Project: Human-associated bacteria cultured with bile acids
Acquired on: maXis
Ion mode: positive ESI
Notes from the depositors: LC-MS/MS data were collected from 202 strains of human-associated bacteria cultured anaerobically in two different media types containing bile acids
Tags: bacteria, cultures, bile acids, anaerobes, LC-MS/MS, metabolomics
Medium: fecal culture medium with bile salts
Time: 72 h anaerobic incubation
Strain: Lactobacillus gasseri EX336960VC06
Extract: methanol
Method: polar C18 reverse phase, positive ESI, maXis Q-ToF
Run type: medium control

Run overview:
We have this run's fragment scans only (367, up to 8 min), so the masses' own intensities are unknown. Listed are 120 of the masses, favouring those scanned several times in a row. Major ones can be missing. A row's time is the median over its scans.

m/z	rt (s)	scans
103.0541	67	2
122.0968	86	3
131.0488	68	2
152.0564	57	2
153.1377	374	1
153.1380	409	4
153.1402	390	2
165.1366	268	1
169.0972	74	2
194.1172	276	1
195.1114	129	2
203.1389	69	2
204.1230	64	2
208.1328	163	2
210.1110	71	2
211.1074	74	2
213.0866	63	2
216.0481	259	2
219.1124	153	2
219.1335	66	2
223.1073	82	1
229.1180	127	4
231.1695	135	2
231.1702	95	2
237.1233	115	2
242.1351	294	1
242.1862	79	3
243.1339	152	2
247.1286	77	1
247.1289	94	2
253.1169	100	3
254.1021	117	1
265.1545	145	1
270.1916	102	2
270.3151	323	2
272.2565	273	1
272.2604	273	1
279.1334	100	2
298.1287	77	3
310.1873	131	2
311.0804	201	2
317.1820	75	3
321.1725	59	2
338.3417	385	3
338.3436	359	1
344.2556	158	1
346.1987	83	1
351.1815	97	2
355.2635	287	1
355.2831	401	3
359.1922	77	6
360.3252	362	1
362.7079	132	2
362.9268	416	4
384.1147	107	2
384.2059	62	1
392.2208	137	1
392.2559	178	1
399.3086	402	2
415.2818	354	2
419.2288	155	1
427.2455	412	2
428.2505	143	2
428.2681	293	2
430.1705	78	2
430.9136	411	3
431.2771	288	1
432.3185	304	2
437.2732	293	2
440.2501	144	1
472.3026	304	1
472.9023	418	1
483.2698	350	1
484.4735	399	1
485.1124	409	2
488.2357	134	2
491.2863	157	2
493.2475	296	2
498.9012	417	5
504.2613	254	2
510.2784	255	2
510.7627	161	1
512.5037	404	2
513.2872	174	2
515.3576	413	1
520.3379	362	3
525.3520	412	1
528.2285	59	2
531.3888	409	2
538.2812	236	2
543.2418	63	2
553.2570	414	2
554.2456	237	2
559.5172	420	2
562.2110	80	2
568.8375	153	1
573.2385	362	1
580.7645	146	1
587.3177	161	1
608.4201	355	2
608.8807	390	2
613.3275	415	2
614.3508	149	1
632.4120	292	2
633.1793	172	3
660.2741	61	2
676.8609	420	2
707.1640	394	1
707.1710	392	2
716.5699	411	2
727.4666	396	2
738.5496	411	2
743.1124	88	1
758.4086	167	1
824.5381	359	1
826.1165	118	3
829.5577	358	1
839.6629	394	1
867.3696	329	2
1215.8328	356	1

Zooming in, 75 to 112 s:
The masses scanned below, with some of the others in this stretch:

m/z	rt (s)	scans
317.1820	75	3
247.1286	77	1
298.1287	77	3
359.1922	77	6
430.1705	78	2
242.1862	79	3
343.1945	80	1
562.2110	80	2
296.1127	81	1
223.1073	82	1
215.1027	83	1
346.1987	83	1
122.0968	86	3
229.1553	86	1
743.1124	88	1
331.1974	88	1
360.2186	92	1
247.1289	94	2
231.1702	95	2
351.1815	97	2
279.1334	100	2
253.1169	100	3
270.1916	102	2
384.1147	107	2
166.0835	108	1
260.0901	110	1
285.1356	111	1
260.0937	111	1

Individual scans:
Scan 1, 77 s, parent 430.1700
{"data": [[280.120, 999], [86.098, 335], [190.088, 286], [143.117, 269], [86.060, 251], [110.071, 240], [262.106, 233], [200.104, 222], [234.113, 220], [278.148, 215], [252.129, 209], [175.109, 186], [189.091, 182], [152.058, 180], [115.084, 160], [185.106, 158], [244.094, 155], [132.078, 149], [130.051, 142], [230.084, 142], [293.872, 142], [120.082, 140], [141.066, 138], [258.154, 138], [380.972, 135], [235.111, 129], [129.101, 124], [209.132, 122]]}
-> Composition C19H28NO10+; not identified further. A better scan would help confirm this.

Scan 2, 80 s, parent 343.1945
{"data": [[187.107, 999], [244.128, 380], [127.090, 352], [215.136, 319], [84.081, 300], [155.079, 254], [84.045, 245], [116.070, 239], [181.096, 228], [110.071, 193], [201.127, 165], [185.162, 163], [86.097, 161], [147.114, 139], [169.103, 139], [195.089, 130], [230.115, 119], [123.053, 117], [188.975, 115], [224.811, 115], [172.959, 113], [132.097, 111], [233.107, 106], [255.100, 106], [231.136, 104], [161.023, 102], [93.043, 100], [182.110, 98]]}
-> By mass alone: 116.070 C5H10NO2+, 110.071 C5H8N3+, 86.097 C5H12N+, 84.081 C5H10N+. Commonly read as 110.071 (histidine immonium), 86.097 (leucine or isoleucine immonium), 84.081 (lysine or pipecolate immonium), though other structures fit.

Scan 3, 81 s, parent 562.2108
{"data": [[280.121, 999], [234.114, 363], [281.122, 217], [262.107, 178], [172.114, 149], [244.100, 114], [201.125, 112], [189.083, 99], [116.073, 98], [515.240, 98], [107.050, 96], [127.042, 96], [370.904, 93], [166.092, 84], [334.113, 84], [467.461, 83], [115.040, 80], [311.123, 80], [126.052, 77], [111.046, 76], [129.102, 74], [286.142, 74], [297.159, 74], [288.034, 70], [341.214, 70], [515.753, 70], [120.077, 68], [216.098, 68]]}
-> Tentative composition C24H36NO14+. A better scan would help confirm this. Some main peaks are unassigned, so the spectrum may be mixed.

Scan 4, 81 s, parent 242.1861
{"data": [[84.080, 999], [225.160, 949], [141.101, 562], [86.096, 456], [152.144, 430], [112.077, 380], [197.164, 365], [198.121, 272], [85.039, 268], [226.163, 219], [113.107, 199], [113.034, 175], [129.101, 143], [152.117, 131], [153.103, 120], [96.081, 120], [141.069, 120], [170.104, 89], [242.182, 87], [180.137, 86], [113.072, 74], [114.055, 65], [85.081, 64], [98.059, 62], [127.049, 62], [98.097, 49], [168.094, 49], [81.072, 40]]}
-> Ion C12H24N3O2+, likely [M+H]+ of C12H23N3O2; structure open.
Fragment ions:
225.160 C12H21N2O2+
197.164 C11H21N2O+
152.144 C10H18N+
127.049 C5H7N2O2+
114.055 C5H8NO2+
113.107 C6H13N2+
113.072 C5H9N2O+
113.034 C4H5N2O2+
98.097 C6H12N+
96.081 C6H10N+
86.096 C5H12N+
85.039 C3H5N2O+
84.080 C5H10N+
Possible structures for C12H23N3O2 [M+H]+ (probability):
3-(4-aminobutyl)-6-(2-methylpropyl)piperazine-2,5-dione, CC(C)CC1NC(=O)C(CCCCN)NC1=O: 0.40
3-(4-aminobutyl)-6-[(2S)-butan-2-yl]piperazine-2,5-dione, CCC(C)C1NC(=O)C(CCCCN)NC1=O (in silico): 0.10
something else: 0.50

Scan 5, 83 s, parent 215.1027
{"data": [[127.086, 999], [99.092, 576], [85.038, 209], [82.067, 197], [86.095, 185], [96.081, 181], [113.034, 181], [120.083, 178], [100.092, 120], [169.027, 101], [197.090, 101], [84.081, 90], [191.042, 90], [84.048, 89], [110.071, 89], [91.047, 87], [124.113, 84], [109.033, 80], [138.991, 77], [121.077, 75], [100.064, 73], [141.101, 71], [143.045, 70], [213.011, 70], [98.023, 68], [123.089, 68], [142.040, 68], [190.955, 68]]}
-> Ion C9H15N2O4+, likely [M+H]+ of C9H14N2O4; structure open.
Fragment ions:
143.045 C5H7N2O3+
127.086 C6H11N2O+
113.034 C4H5N2O2+
99.092 C5H11N2+
98.023 C4H4NO2+
96.081 C6H10N+
84.081 C5H10N+

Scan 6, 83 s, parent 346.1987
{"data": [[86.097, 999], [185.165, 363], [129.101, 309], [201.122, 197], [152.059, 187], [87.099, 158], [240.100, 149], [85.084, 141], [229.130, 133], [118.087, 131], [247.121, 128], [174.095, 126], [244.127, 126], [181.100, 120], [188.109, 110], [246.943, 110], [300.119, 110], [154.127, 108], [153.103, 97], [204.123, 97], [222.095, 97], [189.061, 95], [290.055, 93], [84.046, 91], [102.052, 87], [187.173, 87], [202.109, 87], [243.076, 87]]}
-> Tentative composition C15H28N3O6+. A better scan would help confirm this.
Fragment ions:
247.121 C14H17NO3+•
240.100 C12H16O5+•
204.123 C9H18NO4+
201.122 C9H17N2O3+
185.165 C10H21N2O+
153.103 C8H13N2O+
118.087 C5H12NO2+
86.097 C5H12N+
Possible structures for C15H27N3O6 [M+H]+ (probability):
Ile-Val-Asp, CCC(C)C(N)C(=O)NC(C(=O)NC(CC(=O)O)C(=O)O)C(C)C: 0.10
Leu-Asp-Val, CC(C)CC(N)C(=O)NC(CC(=O)O)C(=O)NC(C(=O)O)C(C)C: 0.08
Leu-Val-Asp, CC(C)CC(N)C(=O)NC(C(=O)NC(CC(=O)O)C(=O)O)C(C)C: 0.06
Val-Leu-Asp, CC(C)CC(NC(=O)C(N)C(C)C)C(=O)NC(CC(=O)O)C(=O)O: 0.04
Val-Ile-Asp, CCC(C)C(NC(=O)C(N)C(C)C)C(=O)NC(CC(=O)O)C(=O)O: 0.03
something else: 0.69

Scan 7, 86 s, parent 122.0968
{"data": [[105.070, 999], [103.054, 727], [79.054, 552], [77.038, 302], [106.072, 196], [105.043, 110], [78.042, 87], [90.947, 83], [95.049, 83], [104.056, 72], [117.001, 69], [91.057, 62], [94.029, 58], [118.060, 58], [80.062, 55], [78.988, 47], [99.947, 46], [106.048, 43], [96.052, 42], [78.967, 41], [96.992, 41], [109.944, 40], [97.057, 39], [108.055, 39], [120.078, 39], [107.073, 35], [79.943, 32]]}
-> Neutral losses: NH3 to 105.070, C2H7N to 77.038. Formula candidates: C8H12N+ 0.70. Top candidate: [M+H]+ of C8H11N. Under C8H12N+: fragments: 105.070 C8H9+, 79.054 C6H7+, 77.038 C6H5+. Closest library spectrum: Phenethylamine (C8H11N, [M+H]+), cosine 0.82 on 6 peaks; too weak to name it.

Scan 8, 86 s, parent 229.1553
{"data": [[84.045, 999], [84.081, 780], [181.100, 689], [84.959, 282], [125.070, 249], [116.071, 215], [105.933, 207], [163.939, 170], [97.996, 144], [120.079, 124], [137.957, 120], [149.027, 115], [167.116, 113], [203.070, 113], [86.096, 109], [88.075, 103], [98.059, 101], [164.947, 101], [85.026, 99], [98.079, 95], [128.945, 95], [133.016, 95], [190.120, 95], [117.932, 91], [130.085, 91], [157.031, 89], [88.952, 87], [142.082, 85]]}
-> Tentative composition C11H21N2O3+.

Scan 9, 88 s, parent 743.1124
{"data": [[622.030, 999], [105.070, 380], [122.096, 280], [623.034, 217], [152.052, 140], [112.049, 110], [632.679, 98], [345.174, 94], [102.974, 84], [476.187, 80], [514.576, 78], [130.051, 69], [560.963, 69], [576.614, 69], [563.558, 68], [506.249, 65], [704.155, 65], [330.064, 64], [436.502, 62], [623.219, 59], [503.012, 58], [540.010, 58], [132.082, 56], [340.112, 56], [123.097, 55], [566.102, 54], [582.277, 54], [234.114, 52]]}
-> By mass alone: 122.096 C8H12N+, 105.070 C8H9+.

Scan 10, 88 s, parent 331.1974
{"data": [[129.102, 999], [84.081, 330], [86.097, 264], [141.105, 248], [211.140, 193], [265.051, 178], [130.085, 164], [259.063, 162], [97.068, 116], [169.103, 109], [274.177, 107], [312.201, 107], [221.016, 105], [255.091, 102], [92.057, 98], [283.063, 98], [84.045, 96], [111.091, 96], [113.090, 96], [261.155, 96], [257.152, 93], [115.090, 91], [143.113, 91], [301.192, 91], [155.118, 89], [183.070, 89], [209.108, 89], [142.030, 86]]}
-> Tentative composition C14H27N4O5+.
Fragment ions:
261.155 C10H21N4O4+
211.140 C6H19N4O4+
155.118 C8H15N2O+
129.102 C6H13N2O+
86.097 C5H12N+
84.081 C5H10N+
84.045 C4H6NO+
Possible structures for C14H26N4O5 [M+H]+ (probability):
CC(=O)NC(CCCCN)C(=O)NC(C)C(=O)NC(C)C(=O)O: 0.21
CC(=O)NC(C)C(=O)NC(C)C(=O)NC(CCCCN)C(=O)O (in silico): 0.03
something else: 0.76

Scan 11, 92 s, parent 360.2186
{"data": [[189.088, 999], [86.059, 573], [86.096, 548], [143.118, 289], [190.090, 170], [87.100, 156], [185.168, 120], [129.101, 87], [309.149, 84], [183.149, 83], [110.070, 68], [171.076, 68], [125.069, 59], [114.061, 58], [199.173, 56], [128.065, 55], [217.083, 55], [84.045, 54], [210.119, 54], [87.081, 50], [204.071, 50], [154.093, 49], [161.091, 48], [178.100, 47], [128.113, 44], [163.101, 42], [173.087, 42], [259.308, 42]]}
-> Tentative composition C21H30NO4+. A better scan would help confirm this. Some main peaks are unassigned, so the spectrum may be mixed.

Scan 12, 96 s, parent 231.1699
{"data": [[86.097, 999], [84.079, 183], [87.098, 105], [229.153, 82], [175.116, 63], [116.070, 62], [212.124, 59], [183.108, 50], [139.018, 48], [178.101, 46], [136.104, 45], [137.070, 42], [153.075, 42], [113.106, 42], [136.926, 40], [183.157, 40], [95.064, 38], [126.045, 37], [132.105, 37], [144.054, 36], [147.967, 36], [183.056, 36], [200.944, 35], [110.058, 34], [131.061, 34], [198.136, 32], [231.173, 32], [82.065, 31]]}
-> Ion C11H23N2O3+, likely [M+H]+ of C11H22N2O3; structure open.
Fragment ions:
231.173 precursor
116.070 C5H10NO2+
113.106 C6H13N2+
86.097 C5H12N+

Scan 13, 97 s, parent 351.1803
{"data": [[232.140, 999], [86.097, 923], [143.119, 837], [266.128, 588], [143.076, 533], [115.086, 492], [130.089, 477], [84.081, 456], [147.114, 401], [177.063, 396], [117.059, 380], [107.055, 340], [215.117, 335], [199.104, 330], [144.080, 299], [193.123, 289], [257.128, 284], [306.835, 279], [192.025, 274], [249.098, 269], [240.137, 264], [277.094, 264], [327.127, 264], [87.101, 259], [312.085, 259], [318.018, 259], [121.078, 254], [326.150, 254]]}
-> By mass alone: 144.080 C10H10N+, 115.086 C5H11N2O+, 86.097 C5H12N+, 84.081 C5H10N+. Commonly read as 86.097 (leucine or isoleucine immonium), 84.081 (lysine or pipecolate immonium), though other structures fit.

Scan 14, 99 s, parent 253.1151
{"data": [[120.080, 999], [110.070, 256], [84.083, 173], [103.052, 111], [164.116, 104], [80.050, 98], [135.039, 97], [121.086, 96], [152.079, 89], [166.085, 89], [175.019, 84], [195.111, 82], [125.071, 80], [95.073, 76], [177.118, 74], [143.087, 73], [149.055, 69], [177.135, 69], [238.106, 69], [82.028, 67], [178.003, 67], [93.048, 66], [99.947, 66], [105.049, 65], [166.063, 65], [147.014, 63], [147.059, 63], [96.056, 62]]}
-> By mass alone: 125.071 C6H9N2O+, 80.050 C5H6N+.

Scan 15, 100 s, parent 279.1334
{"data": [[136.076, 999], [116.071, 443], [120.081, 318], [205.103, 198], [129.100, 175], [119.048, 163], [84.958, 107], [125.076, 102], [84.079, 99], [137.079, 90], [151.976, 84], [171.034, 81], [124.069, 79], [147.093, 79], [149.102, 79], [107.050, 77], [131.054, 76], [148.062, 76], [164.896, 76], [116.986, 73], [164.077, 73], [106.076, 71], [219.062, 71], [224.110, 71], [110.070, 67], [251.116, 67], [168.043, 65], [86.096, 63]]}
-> Ion C14H19N2O4+, likely [M+H]+ of C14H18N2O4; structure open. Likely class: Carboxylic acids and derivatives.
Fragment ions:
136.076 C8H10NO+
120.081 C8H10N+
119.048 C8H7O+
116.071 C5H10NO2+
107.050 C7H7O+
86.096 C5H12N+

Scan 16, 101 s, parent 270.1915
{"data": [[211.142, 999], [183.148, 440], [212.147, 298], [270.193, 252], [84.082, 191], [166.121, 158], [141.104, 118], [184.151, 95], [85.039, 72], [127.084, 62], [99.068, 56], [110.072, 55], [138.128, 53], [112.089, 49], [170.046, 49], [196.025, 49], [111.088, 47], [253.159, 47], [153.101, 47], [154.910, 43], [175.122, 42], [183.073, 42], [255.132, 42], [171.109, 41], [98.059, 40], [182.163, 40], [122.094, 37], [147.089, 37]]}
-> Ion C12H24N5O2+, likely [M+H]+ of C12H23N5O2; structure open. A better scan would help confirm this.
Fragment ions:
270.193 precursor
211.142 C9H17N5O+•
166.121 C8H14N4+•
138.128 C9H16N+
110.072 C5H8N3+
84.082 C5H10N+
Possible structures for C12H23N5O2 [M+H]+ (probability):
cyclo(L-Leu-Arg), CC(C)CC1NC(=O)C(CCCNC(=N)N)NC1=O: 0.31
CCC(C)C1NC(=O)C(CCCNC(=N)N)NC1=O (in silico): 0.06
something else: 0.63

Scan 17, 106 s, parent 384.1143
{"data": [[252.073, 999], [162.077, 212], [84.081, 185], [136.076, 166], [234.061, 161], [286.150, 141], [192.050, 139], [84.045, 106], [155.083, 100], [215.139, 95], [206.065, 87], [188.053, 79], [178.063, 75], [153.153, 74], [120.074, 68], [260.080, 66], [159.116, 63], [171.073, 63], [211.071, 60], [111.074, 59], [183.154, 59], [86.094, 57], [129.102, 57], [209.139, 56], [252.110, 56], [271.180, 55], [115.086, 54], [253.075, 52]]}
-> [M+H]+ of C14H17N5O8, probably S-N6-succinyladenosine, O=C(O)CC(Nc1ncnc2c1ncn2C1OC(CO)C(O)C1O)C(=O)O.
Fragment ions:
252.110 C10H14N5O3+
252.073 C9H10N5O4+ (piece *n1cnc2c(NC(CC(=O)O)C(=O)O)ncnc21)
211.071 C9H11N2O4+
136.076 C8H10NO+
129.102 C6H13N2O+
115.086 C5H11N2O+
84.081 C5H10N+
84.045 C4H6NO+
Possible structures for C14H17N5O8 [M+H]+ (probability):
S-N6-succinyladenosine, O=C(O)CC(Nc1ncnc2c1ncn2C1OC(CO)C(O)C1O)C(=O)O: 0.79
something else: 0.21

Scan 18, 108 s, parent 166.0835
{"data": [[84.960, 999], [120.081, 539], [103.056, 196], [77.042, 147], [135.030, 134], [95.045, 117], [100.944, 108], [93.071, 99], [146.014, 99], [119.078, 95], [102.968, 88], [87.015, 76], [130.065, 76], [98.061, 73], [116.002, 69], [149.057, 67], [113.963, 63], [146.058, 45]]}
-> No annotation.

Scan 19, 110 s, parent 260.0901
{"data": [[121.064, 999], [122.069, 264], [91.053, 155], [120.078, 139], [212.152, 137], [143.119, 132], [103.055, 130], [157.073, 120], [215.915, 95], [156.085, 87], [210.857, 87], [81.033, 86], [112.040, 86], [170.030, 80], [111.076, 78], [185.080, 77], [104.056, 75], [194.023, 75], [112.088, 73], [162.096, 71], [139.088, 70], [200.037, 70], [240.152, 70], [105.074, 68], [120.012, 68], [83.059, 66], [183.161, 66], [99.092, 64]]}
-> Tentative composition C14H14NO4+. A better scan would help confirm this.

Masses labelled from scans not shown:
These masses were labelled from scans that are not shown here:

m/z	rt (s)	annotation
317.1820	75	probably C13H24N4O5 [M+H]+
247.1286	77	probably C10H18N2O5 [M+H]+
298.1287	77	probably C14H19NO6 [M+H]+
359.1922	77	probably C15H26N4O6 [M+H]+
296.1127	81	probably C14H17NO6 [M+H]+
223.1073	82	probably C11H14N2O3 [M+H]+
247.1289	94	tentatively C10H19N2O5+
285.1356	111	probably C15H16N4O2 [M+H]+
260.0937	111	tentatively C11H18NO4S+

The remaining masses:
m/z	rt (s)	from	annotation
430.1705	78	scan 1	probably C19H28NO10+
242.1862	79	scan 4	probably C12H23N3O2 [M+H]+
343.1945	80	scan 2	unknown
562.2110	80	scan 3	tentatively C24H36NO14+ (the spectrum may be mixed)
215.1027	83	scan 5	probably C9H14N2O4 [M+H]+
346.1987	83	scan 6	tentatively C15H28N3O6+
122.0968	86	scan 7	unknown
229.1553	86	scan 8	tentatively C11H21N2O3+
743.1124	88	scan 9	unknown
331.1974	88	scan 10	tentatively C14H27N4O5+
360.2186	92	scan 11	tentatively C21H30NO4+ (the spectrum may be mixed)
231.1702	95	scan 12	probably C11H22N2O3 [M+H]+
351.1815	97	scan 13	unknown
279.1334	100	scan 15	probably C14H18N2O4 [M+H]+
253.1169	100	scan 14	unknown
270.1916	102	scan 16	probably C12H23N5O2 [M+H]+
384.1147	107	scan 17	likely S-N6-succinyladenosine, C14H17N5O8 [M+H]+
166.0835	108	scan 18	unknown
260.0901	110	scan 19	tentatively C14H14NO4+